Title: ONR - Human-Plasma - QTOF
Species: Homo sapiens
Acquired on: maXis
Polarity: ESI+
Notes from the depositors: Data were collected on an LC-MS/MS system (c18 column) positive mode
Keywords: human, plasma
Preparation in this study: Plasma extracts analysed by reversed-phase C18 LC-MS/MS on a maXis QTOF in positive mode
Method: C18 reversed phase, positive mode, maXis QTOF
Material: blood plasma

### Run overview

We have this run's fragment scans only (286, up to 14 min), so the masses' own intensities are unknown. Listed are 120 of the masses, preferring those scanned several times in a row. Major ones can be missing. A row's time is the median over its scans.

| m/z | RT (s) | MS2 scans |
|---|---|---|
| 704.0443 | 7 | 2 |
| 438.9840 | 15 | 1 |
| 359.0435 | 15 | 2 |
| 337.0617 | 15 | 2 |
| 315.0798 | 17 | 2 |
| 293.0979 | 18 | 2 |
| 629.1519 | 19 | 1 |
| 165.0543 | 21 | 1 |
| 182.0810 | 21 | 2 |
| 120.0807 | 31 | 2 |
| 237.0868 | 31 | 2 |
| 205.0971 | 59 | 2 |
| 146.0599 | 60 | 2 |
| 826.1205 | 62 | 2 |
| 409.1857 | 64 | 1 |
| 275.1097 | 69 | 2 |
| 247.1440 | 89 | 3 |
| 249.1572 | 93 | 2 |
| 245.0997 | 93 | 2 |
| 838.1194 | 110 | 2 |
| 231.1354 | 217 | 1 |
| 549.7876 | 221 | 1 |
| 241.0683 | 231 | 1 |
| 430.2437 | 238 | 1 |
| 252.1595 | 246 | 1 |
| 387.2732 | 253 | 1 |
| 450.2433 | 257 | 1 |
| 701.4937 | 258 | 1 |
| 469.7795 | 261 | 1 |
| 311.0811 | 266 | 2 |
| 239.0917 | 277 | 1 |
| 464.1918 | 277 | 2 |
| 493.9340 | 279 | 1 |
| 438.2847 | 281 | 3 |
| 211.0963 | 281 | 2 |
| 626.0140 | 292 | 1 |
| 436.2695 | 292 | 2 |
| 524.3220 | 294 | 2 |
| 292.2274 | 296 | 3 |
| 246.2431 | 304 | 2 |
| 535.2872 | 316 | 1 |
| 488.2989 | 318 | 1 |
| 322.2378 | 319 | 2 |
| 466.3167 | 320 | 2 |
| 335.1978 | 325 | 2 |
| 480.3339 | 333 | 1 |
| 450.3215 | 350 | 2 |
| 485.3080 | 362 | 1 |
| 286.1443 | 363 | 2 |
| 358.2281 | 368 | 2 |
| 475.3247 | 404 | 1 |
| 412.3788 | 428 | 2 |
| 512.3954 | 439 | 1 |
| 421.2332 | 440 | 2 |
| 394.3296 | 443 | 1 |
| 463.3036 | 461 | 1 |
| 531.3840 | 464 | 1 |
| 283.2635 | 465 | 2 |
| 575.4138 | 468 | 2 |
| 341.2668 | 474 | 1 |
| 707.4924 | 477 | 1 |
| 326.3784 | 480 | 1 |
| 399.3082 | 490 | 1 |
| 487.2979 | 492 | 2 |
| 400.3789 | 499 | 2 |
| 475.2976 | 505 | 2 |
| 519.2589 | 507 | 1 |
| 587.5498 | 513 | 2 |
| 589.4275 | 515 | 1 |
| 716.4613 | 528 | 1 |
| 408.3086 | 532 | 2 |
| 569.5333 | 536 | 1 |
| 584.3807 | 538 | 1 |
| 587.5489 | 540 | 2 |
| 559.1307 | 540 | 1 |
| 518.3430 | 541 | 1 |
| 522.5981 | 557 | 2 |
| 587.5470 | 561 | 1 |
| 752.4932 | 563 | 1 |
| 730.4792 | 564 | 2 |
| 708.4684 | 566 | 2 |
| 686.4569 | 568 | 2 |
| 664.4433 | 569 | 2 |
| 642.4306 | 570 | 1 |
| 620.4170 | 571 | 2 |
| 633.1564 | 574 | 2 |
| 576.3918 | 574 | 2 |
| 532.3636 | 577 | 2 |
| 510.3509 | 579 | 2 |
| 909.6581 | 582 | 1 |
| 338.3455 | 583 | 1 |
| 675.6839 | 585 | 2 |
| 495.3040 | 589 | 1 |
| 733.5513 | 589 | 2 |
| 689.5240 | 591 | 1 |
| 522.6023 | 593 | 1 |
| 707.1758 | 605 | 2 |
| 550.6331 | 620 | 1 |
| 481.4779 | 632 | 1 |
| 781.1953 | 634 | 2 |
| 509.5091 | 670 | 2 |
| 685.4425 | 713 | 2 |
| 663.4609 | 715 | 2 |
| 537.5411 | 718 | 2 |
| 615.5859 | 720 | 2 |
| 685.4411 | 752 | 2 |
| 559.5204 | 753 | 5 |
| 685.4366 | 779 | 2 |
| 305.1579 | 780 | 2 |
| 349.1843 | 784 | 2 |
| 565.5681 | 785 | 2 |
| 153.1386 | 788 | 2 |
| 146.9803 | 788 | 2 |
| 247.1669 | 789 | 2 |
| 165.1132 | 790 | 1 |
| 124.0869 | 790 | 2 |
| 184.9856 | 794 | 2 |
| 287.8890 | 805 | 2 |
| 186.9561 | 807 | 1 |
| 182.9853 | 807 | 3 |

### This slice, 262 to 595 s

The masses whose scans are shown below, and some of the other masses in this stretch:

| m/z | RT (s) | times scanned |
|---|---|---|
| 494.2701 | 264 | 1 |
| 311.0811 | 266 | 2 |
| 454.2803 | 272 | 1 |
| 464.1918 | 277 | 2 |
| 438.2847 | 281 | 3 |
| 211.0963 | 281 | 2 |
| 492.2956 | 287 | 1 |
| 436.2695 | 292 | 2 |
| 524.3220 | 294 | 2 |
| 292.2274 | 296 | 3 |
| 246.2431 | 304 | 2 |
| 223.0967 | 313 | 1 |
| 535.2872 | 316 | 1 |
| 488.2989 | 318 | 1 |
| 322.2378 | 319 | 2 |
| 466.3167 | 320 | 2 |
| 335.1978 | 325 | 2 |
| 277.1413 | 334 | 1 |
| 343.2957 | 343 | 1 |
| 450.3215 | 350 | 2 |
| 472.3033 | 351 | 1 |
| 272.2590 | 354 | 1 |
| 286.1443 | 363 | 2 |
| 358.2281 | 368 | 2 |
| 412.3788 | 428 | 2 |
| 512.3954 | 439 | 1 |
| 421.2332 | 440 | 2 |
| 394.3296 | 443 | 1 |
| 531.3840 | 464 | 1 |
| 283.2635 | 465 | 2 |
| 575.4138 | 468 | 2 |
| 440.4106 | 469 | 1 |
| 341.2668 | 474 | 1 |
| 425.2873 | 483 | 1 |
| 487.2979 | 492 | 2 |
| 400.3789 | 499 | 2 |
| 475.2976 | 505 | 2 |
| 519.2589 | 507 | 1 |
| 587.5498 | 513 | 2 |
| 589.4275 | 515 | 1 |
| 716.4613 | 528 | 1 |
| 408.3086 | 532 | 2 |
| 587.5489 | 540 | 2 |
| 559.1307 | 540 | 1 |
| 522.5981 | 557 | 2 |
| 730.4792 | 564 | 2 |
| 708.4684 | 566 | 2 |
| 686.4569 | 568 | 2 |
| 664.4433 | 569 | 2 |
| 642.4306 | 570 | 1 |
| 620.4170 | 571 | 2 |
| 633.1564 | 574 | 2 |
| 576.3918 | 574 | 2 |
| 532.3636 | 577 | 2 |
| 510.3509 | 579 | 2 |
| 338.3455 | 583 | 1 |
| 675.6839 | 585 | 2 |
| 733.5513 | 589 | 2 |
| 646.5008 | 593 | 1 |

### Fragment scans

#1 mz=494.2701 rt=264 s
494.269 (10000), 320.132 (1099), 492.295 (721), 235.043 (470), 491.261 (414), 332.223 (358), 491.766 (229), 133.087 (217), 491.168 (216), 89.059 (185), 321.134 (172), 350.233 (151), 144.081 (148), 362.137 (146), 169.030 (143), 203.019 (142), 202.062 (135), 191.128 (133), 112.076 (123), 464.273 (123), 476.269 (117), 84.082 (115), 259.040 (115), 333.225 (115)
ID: By mass alone: 144.081 C10H10N+, 112.076 C6H10NO+, 89.059 C4H9O2+. Often a marker: 89.059 (polyethylene glycol unit); isomers are possible. No confident formula. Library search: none.

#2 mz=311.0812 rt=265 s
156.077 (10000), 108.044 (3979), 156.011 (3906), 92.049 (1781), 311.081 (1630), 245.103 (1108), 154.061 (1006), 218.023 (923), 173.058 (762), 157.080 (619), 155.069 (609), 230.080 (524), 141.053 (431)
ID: [M+H]+ of C12H14N4O4S, probably Sulfadimethoxine, COc1cc(NS(=O)(=O)c2ccc(N)cc2)nc(OC)n1. Estimated probability 0.79. Class: Benzene and substituted derivatives.
Structure candidates for C12H14N4O4S [M+H]+, most likely first: Sulfadimethoxine, COc1cc(NS(=O)(=O)c2ccc(N)cc2)nc(OC)n1 0.79 | sulphamoprine, COc1cc(OC)nc(NS(=O)(=O)c2ccc(N)cc2)n1 0.09 | Sulfadoxine, COc1ncnc(NS(=O)(=O)c2ccc(N)cc2)c1OC 0.05 | something else 0.07
Assigned peaks: 311.081: C12H15N4O4S+ precursor | 245.103: C12H13N4O2+ loss of H2O2S | 218.023: C6H8N3O4S+ (*S(=O)(=O)Nc1cc(OC)nc(OC)n1) | 156.077: C6H10N3O2+ (*Nc1cc(OC)nc(OC)n1) | 156.011: C6H6NO2S+ (*S(=O)(=O)c1ccc(N)cc1) | 154.061: C6H8N3O2+ (*Nc1cc(OC)nc(OC)n1) | 108.044: C6H6NO+ | 92.049: C6H6N+ (*c1ccc(N)cc1)

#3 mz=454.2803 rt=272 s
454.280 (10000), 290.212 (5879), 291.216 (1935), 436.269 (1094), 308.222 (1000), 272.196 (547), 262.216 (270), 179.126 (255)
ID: C24H40NO7+; most likely C24H39NO7 as [M+H]+. No structure assigned. Estimated probability 0.87.
Assigned peaks: 454.280: C24H40NO7+ precursor | 436.269: C24H38NO6+ loss of H2O | 308.222: C18H30NO3+ | 290.212: C18H28NO2+ | 262.216: C17H28NO+

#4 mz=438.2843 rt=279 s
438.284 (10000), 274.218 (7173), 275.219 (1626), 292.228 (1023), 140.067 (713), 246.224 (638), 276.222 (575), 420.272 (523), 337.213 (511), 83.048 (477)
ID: Ion formula probably C24H40NO6+. This scan alone may not settle the call.

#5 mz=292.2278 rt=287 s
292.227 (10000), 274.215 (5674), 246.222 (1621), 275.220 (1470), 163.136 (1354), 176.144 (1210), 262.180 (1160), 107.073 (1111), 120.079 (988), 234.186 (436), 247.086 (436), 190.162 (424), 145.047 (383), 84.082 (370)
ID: C18H30NO2+; most likely C18H29NO2 as [M+H]+. No structure assigned. This scan alone may not settle the call. Estimated probability 0.91.
Assigned peaks: 292.227: C18H30NO2+ precursor | 274.215: C18H28NO+ loss of H2O | 262.180: C16H24NO2+ loss of C2H6 | 234.186: C15H24NO+ loss of C3H6O | 176.144: C12H18N+ | 163.136: C11H17N+• | 107.073: C7H9N+• | 84.082: C5H10N+

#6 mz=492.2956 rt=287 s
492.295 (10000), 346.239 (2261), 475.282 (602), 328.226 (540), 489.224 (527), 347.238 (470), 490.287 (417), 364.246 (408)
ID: Ion formula probably C27H42NO7+. This scan alone may not settle the call.

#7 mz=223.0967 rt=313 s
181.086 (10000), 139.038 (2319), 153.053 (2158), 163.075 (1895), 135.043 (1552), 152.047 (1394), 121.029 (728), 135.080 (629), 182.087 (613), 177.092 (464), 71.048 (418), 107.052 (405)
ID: Composition C12H15O4+; not identified further. Estimated probability 1.00.
Assigned peaks: 181.086: C10H13O3+ loss of C2H2O | 163.075: C10H11O2+ loss of C2H4O2 | 152.047: C8H8O3+• | 139.038: C7H7O3+ loss of C5H8O | 135.080: C9H11O+ loss of C3H4O3 | 135.043: C8H7O2+ loss of C4H8O2 | 121.029: C7H5O2+ | 71.048: C4H7O+

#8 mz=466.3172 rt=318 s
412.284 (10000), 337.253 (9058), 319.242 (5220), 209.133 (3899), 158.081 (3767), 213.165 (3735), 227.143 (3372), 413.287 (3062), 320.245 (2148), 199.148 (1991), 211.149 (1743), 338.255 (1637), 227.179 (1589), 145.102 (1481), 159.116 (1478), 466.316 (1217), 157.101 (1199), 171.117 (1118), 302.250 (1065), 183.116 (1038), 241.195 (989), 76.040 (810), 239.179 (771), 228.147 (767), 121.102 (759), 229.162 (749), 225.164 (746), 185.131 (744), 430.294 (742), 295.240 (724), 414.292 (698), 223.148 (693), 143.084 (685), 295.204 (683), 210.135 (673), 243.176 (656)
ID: [M+H]+ of C26H43NO6. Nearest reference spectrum glycocholic acid, CC(CCC(O)=NCC(=O)O)C1CCC2C3C(O)CC4CC(O)CCC4(C)C3CC(O)C12C; the fit is partial, so an isomer is as likely.
Assigned peaks: 466.316: C26H44NO6+ precursor | 430.294: C26H40NO4+ loss of 2 H2O | 412.284: C26H38NO3+ loss of 3 H2O | 337.253: C24H33O+ | 319.242: C24H31+ | 241.195: C18H25+ | 239.179: C18H23+ | 227.143: C16H19O+ | 225.164: C17H21+ | 223.148: C17H19+ | 211.149: C16H19+ | 209.133: C16H17+ | 199.148: C15H19+ | 183.116: C14H15+ | 171.117: C13H15+ | 159.116: C12H15+ | 158.081: C7H12NO3+ | 157.101: C12H13+ | 145.102: C11H13+ | 76.040: C2H6NO2+

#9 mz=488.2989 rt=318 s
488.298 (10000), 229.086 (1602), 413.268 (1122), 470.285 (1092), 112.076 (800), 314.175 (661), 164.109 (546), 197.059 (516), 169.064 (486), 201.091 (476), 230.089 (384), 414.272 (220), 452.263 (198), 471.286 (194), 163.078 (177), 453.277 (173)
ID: Elutes with scan 8, and together they fit one molecule, C26H43NO6, as [M+H]+ there and [M+Na]+ here. The ion is then C26H43NNaO6+.
Structure candidates for C26H43NO6 [M+Na]+, most likely first: CC(CCC(=O)NCC(=O)O)C1CCC2C3CC(O)C4CC(O)CCC4(C)C3CC(O)C12C 0.08 | glycocholic acid, CC(CCC(=O)NCC(=O)O)C1CCC2C3C(O)CC4CC(O)CCC4(C)C3CC(O)C12C 0.04 | glycohyocholic acid, CC(CCC(=O)NCC(=O)O)C1CCC2C3C(O)C(O)C4CC(O)CCC4(C)C3CCC12C 0.03 | CC(CCC(=O)NCC(=O)O)C1CCC2C3(O)CCC4CC(O)CCC4(C)C3CC(O)C12C 0.03 | something else 0.82
Assigned peaks: 488.298: C26H43NNaO6+ precursor | 470.285: C26H41NNaO5+ loss of H2O | 413.268: C26H37O4+ | 229.086: C14H13O3+ | 201.091: C13H13O2+ | 197.059: C13H9O2+ | 169.064: C12H9O+ | 112.076: C6H10NO+

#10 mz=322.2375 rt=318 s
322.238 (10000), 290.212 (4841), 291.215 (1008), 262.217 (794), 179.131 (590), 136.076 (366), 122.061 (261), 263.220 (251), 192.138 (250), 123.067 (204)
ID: Tentatively methyl 12-(5-hydroxy-6-methyl-2-pyridinyl)dodecanoate, COC(=O)CCCCCCCCCCCc1ccc(O)c(C)n1 or a related isomer (C19H31NO3, [M+H]+). Estimated probability 0.50.
Structure candidates for C19H31NO3 [M+H]+, most likely first: methyl 12-(5-hydroxy-6-methyl-2-pyridinyl)dodecanoate, COC(=O)CCCCCCCCCCCc1ccc(O)c(C)n1 0.27 | something else 0.73
Assigned peaks: 322.238: C19H32NO3+ precursor | 290.212: C18H28NO2+ loss of CH4O | 262.217: C17H28NO+ loss of C2H4O2 | 192.138: C12H18NO+ | 179.131: C11H17NO+• | 136.076: C8H10NO+ | 122.061: C7H8NO+

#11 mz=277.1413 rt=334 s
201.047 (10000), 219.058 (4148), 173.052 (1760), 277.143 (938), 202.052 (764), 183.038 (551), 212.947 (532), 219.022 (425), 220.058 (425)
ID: Composition C14H22NaO4+; not identified further. This ion alone may not settle the call. Some main peaks are unassigned, so the spectrum may be mixed.

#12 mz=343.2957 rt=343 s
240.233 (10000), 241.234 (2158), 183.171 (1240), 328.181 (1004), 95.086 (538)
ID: Ion formula probably C19H39N2O3+. The call may need more than this one scan.

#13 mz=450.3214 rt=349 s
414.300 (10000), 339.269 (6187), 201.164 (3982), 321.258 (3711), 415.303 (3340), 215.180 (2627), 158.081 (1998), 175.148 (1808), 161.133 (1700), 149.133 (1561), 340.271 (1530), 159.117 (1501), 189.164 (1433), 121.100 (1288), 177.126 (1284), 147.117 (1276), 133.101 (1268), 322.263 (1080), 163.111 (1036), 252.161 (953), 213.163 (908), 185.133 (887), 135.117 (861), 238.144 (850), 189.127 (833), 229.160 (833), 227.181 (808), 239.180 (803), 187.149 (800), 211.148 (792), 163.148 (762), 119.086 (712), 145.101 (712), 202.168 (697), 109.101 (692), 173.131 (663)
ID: [M+H]+ of C26H43NO5, probably Glycoursodeoxycholic acid, CC(CCC(=O)NCC(=O)O)C1CCC2C3C(O)CC4CC(O)CCC4(C)C3CCC12C. Estimated probability 0.84.
Structure candidates for C26H43NO5 [M+H]+, most likely first: Glycoursodeoxycholic acid, CC(CCC(=O)NCC(=O)O)C1CCC2C3C(O)CC4CC(O)CCC4(C)C3CCC12C 0.84 | glycodeoxycholic acid, CC(CCC(=O)NCC(=O)O)C1CCC2C3CCC4CC(O)CCC4(C)C3CC(O)C12C 0.03 | something else 0.13
Assigned peaks: 414.300: C26H40NO3+ loss of 2 H2O | 339.269: C24H35O+ | 321.258: C24H33+ | 239.180: C18H23+ | 238.144: C13H20NO3+ | 215.180: C16H23+ | 213.163: C16H21+ | 211.148: C16H19+ | 201.164: C15H21+ | 189.164: C14H21+ | 189.127: C13H17O+ | 185.133: C14H17+ | 177.126: C12H17O+ | 175.148: C13H19+ | 173.131: C13H17+ | 163.148: C12H19+ | 163.111: C11H15O+ | 161.133: C12H17+ | 159.117: C12H15+ | 158.081: C7H12NO3+ (*C(C)CCC(=O)NCC(=O)O) | 149.133: C11H17+ | 147.117: C11H15+ | 145.101: C11H13+ | 135.117: C10H15+ | 133.101: C10H13+ | 121.100: C9H13+ | 119.086: C9H11+ | 109.101: C8H13+

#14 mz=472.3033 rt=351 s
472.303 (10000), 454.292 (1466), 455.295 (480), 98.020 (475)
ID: Elutes with scan 13, and the two masses fit one molecule, C26H43NO5, as [M+H]+ there and [M+Na]+ here. Without that clue: Likely glycodeoxycholic acid, CC(CCC(=O)NCC(=O)O)C1CCC2C3CCC4CC(O)CCC4(C)C3CC(O)C12C or a close isomer (C26H43NO5, [M+Na]+). This scan alone may not settle the call. Estimated probability 0.76.
Structure candidates for C26H43NO5 [M+Na]+, most likely first: glycodeoxycholic acid, CC(CCC(=O)NCC(=O)O)C1CCC2C3CCC4CC(O)CCC4(C)C3CC(O)C12C 0.40 | Glycoursodeoxycholic acid, CC(CCC(=O)NCC(=O)O)C1CCC2C3C(O)CC4CC(O)CCC4(C)C3CCC12C 0.04 | Glycohyodeoxycholic acid, CC(CCC(=O)NCC(=O)O)C1CCC2C3CC(O)C4CC(O)CCC4(C)C3CCC12C 0.04 | something else 0.52
Assigned peaks: 472.303: C26H43NNaO5+ precursor | 454.292: C26H41NNaO4+ loss of H2O

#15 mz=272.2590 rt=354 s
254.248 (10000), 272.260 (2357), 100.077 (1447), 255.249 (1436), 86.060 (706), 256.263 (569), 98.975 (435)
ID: C16H34NO2+; most likely C16H33NO2 as [M+H]+. No structure assigned. Estimated probability 0.81.
Structure candidates for C16H33NO2 [M+H]+, most likely first: CCCCCCCCCCCCN1CCOC(O)C1 (in silico) 0.11 | something else 0.89
Assigned peaks: 272.260: C16H34NO2+ precursor | 254.248: C16H32NO+ loss of H2O | 86.060: C4H8NO+

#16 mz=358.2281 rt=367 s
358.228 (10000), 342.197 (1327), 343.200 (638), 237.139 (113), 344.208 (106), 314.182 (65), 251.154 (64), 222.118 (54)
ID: [M]+ of C24H28N3; best candidate, uncertain: CNc1ccc(C(=C2C=CC(=[N+](C)C)C=C2)c2ccc(N(C)C)cc2)cc1. Estimated probability 0.60.
Structure candidates for C24H28N3 [M]+, most likely first: CNc1ccc(C(=C2C=CC(=[N+](C)C)C=C2)c2ccc(N(C)C)cc2)cc1 0.60 | something else 0.40
Assigned peaks: 358.228: C24H28N3+ precursor | 342.197: C23H24N3+ loss of CH4 | 251.154: C17H19N2+ | 237.139: C16H17N2+

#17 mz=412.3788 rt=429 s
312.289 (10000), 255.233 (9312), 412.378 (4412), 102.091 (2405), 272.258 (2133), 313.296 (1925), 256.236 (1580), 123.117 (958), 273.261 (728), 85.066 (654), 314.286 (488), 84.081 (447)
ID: C25H50NO3+; most likely C25H49NO3 as [M+H]+. No structure assigned. Estimated probability 0.88. Class: Fatty Acyls.
Structure candidates for C25H49NO3 [M+H]+, most likely first: CCCCCCCCCCCCCC(=O)OCCN1C(C)(C)CC(O)CC1(C)C (in silico) 0.18 | something else 0.82
Assigned peaks: 412.378: C25H50NO3+ precursor | 312.289: C19H38NO2+ | 272.258: C16H34NO2+ | 255.233: C16H31O2+ | 123.117: C9H15+ | 102.091: C5H12NO+ | 84.081: C5H10N+

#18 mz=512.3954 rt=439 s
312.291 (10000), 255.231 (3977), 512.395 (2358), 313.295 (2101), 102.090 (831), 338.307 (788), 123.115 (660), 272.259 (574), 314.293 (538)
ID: Ion formula probably C29H54NO6+. This scan alone may not settle the call.

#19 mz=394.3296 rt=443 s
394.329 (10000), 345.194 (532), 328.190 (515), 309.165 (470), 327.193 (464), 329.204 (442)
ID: Ion formula probably C22H45NNaO3+. This ion alone may not settle the call.

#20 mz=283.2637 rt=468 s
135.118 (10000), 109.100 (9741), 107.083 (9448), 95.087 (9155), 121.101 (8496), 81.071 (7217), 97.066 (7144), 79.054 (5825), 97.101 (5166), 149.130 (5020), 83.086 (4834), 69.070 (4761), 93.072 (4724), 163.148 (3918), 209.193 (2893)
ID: Composition C18H35O2+; not identified further. This scan alone may not settle the call.

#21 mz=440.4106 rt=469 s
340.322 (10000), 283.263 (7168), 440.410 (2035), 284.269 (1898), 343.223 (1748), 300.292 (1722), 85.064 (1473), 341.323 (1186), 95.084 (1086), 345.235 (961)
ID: C27H54NO3+; most likely C27H53NO3 as [M+H]+. No structure assigned. Estimated probability 0.87.
Structure candidates for C27H53NO3 [M+H]+, most likely first: CCCCCCCCCCCCCCCC(=O)OCCN1C(C)(C)CC(O)CC1(C)C (in silico) 0.22 | something else 0.78
Assigned peaks: 440.410: C27H54NO3+ precursor | 340.322: C21H42NO2+ | 283.263: C18H35O2+ | 85.064: C5H9O+

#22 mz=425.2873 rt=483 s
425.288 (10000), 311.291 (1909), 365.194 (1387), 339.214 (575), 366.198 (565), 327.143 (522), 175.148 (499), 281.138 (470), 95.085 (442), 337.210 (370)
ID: Ion formula probably C22H42NaO6+.

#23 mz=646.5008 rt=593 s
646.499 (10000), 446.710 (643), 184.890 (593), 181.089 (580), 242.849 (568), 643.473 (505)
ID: Likely inorganic or metal-containing ion. Estimated probability 0.65.

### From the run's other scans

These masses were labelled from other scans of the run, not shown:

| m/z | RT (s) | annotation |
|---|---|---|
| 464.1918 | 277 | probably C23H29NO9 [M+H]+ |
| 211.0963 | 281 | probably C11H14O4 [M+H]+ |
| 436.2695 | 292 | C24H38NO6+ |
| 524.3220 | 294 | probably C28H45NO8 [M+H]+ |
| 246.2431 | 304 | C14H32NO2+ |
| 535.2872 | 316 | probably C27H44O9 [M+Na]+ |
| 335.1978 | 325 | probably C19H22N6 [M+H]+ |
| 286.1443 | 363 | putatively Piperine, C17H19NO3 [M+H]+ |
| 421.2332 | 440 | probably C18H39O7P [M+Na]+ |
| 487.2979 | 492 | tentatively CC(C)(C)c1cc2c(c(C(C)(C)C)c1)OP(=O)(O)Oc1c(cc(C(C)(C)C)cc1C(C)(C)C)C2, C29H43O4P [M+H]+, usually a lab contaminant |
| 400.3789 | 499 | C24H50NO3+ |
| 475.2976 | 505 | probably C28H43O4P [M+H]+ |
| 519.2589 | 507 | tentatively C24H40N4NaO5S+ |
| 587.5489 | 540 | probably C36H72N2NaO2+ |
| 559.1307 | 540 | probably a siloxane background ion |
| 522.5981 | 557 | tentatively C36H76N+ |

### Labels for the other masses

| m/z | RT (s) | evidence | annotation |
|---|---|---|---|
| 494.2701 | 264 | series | probably a PEG-type polymer or detergent, in a series 44.026 Da apart in neutral mass |
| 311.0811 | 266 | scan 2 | likely Sulfadimethoxine, C12H14N4O4S [M+H]+, often an added standard |
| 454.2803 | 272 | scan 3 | probably C24H39NO7 [M+H]+ |
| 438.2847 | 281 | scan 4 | tentatively C24H40NO6+ |
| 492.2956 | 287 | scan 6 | tentatively C27H42NO7+ |
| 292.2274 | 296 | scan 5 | probably C18H29NO2 [M+H]+ |
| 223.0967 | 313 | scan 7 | C12H15O4+ |
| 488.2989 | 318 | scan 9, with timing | probably [M+Na]+ of the molecule that gives 466.3167 (tentatively glycocholic acid or an isomer) |
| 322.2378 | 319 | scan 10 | tentatively methyl 12-(5-hydroxy-6-methyl-2-pyridinyl)dodecanoate or an isomer, C19H31NO3 [M+H]+ |
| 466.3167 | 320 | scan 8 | tentatively glycocholic acid or an isomer, C26H43NO6 [M+H]+ |
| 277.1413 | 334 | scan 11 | probably C14H22NaO4+ (the spectrum may be mixed) |
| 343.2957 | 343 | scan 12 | tentatively C19H39N2O3+ |
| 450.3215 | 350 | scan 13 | likely Glycoursodeoxycholic acid, C26H43NO5 [M+H]+ |
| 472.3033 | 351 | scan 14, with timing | likely glycodeoxycholic acid or an isomer, C26H43NO5 [M+Na]+, though it may just be [M+Na]+ of the molecule that gives 450.3215 (likely Glycoursodeoxycholic acid) |
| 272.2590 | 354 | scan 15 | probably C16H33NO2 [M+H]+ |
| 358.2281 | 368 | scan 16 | tentatively CNc1ccc(C(=C2C=CC(=[N+](C)C)C=C2)c2ccc(N(C)C)cc2)cc1, C24H28N3 [M]+, usually a lab contaminant |
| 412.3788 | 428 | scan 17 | probably C25H49NO3 [M+H]+ |
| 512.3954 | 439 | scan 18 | tentatively C29H54NO6+ |
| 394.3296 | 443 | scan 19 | tentatively C22H45NNaO3+ |
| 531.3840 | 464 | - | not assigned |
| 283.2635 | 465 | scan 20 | probably C18H35O2+ |
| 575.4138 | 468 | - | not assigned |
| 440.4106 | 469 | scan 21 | probably C27H53NO3 [M+H]+ |
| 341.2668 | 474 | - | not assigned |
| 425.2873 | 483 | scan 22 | tentatively C22H42NaO6+ |
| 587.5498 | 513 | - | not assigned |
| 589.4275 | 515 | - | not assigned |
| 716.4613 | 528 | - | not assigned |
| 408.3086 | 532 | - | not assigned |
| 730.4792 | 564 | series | probably a PEG-type polymer or detergent, in a series 44.026 Da apart in neutral mass |
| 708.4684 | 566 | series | probably a PEG-type polymer or detergent, in a series 44.026 Da apart in neutral mass |
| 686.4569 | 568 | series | probably a PEG-type polymer or detergent, in a series 44.026 Da apart in neutral mass |
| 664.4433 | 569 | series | probably a PEG-type polymer or detergent, in a series 44.026 Da apart in neutral mass |
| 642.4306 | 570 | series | probably a PEG-type polymer or detergent, in a series 44.026 Da apart in neutral mass |
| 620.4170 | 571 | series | probably a PEG-type polymer or detergent, in a series 44.026 Da apart in neutral mass |
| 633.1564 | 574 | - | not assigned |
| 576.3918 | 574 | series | probably a PEG-type polymer or detergent, in a series 44.026 Da apart in neutral mass |
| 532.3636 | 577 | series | probably a PEG-type polymer or detergent, in a series 44.026 Da apart in neutral mass |
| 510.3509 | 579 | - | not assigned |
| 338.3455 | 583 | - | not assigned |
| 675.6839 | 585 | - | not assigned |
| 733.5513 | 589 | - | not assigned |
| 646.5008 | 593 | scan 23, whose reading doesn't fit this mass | not assigned |

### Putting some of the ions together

- At 320 s, 2 masses probably come from one molecule, tentatively glycocholic acid or an isomer (C26H43NO6): 466.3167 [M+H]+ and 488.2989 [M+Na]+.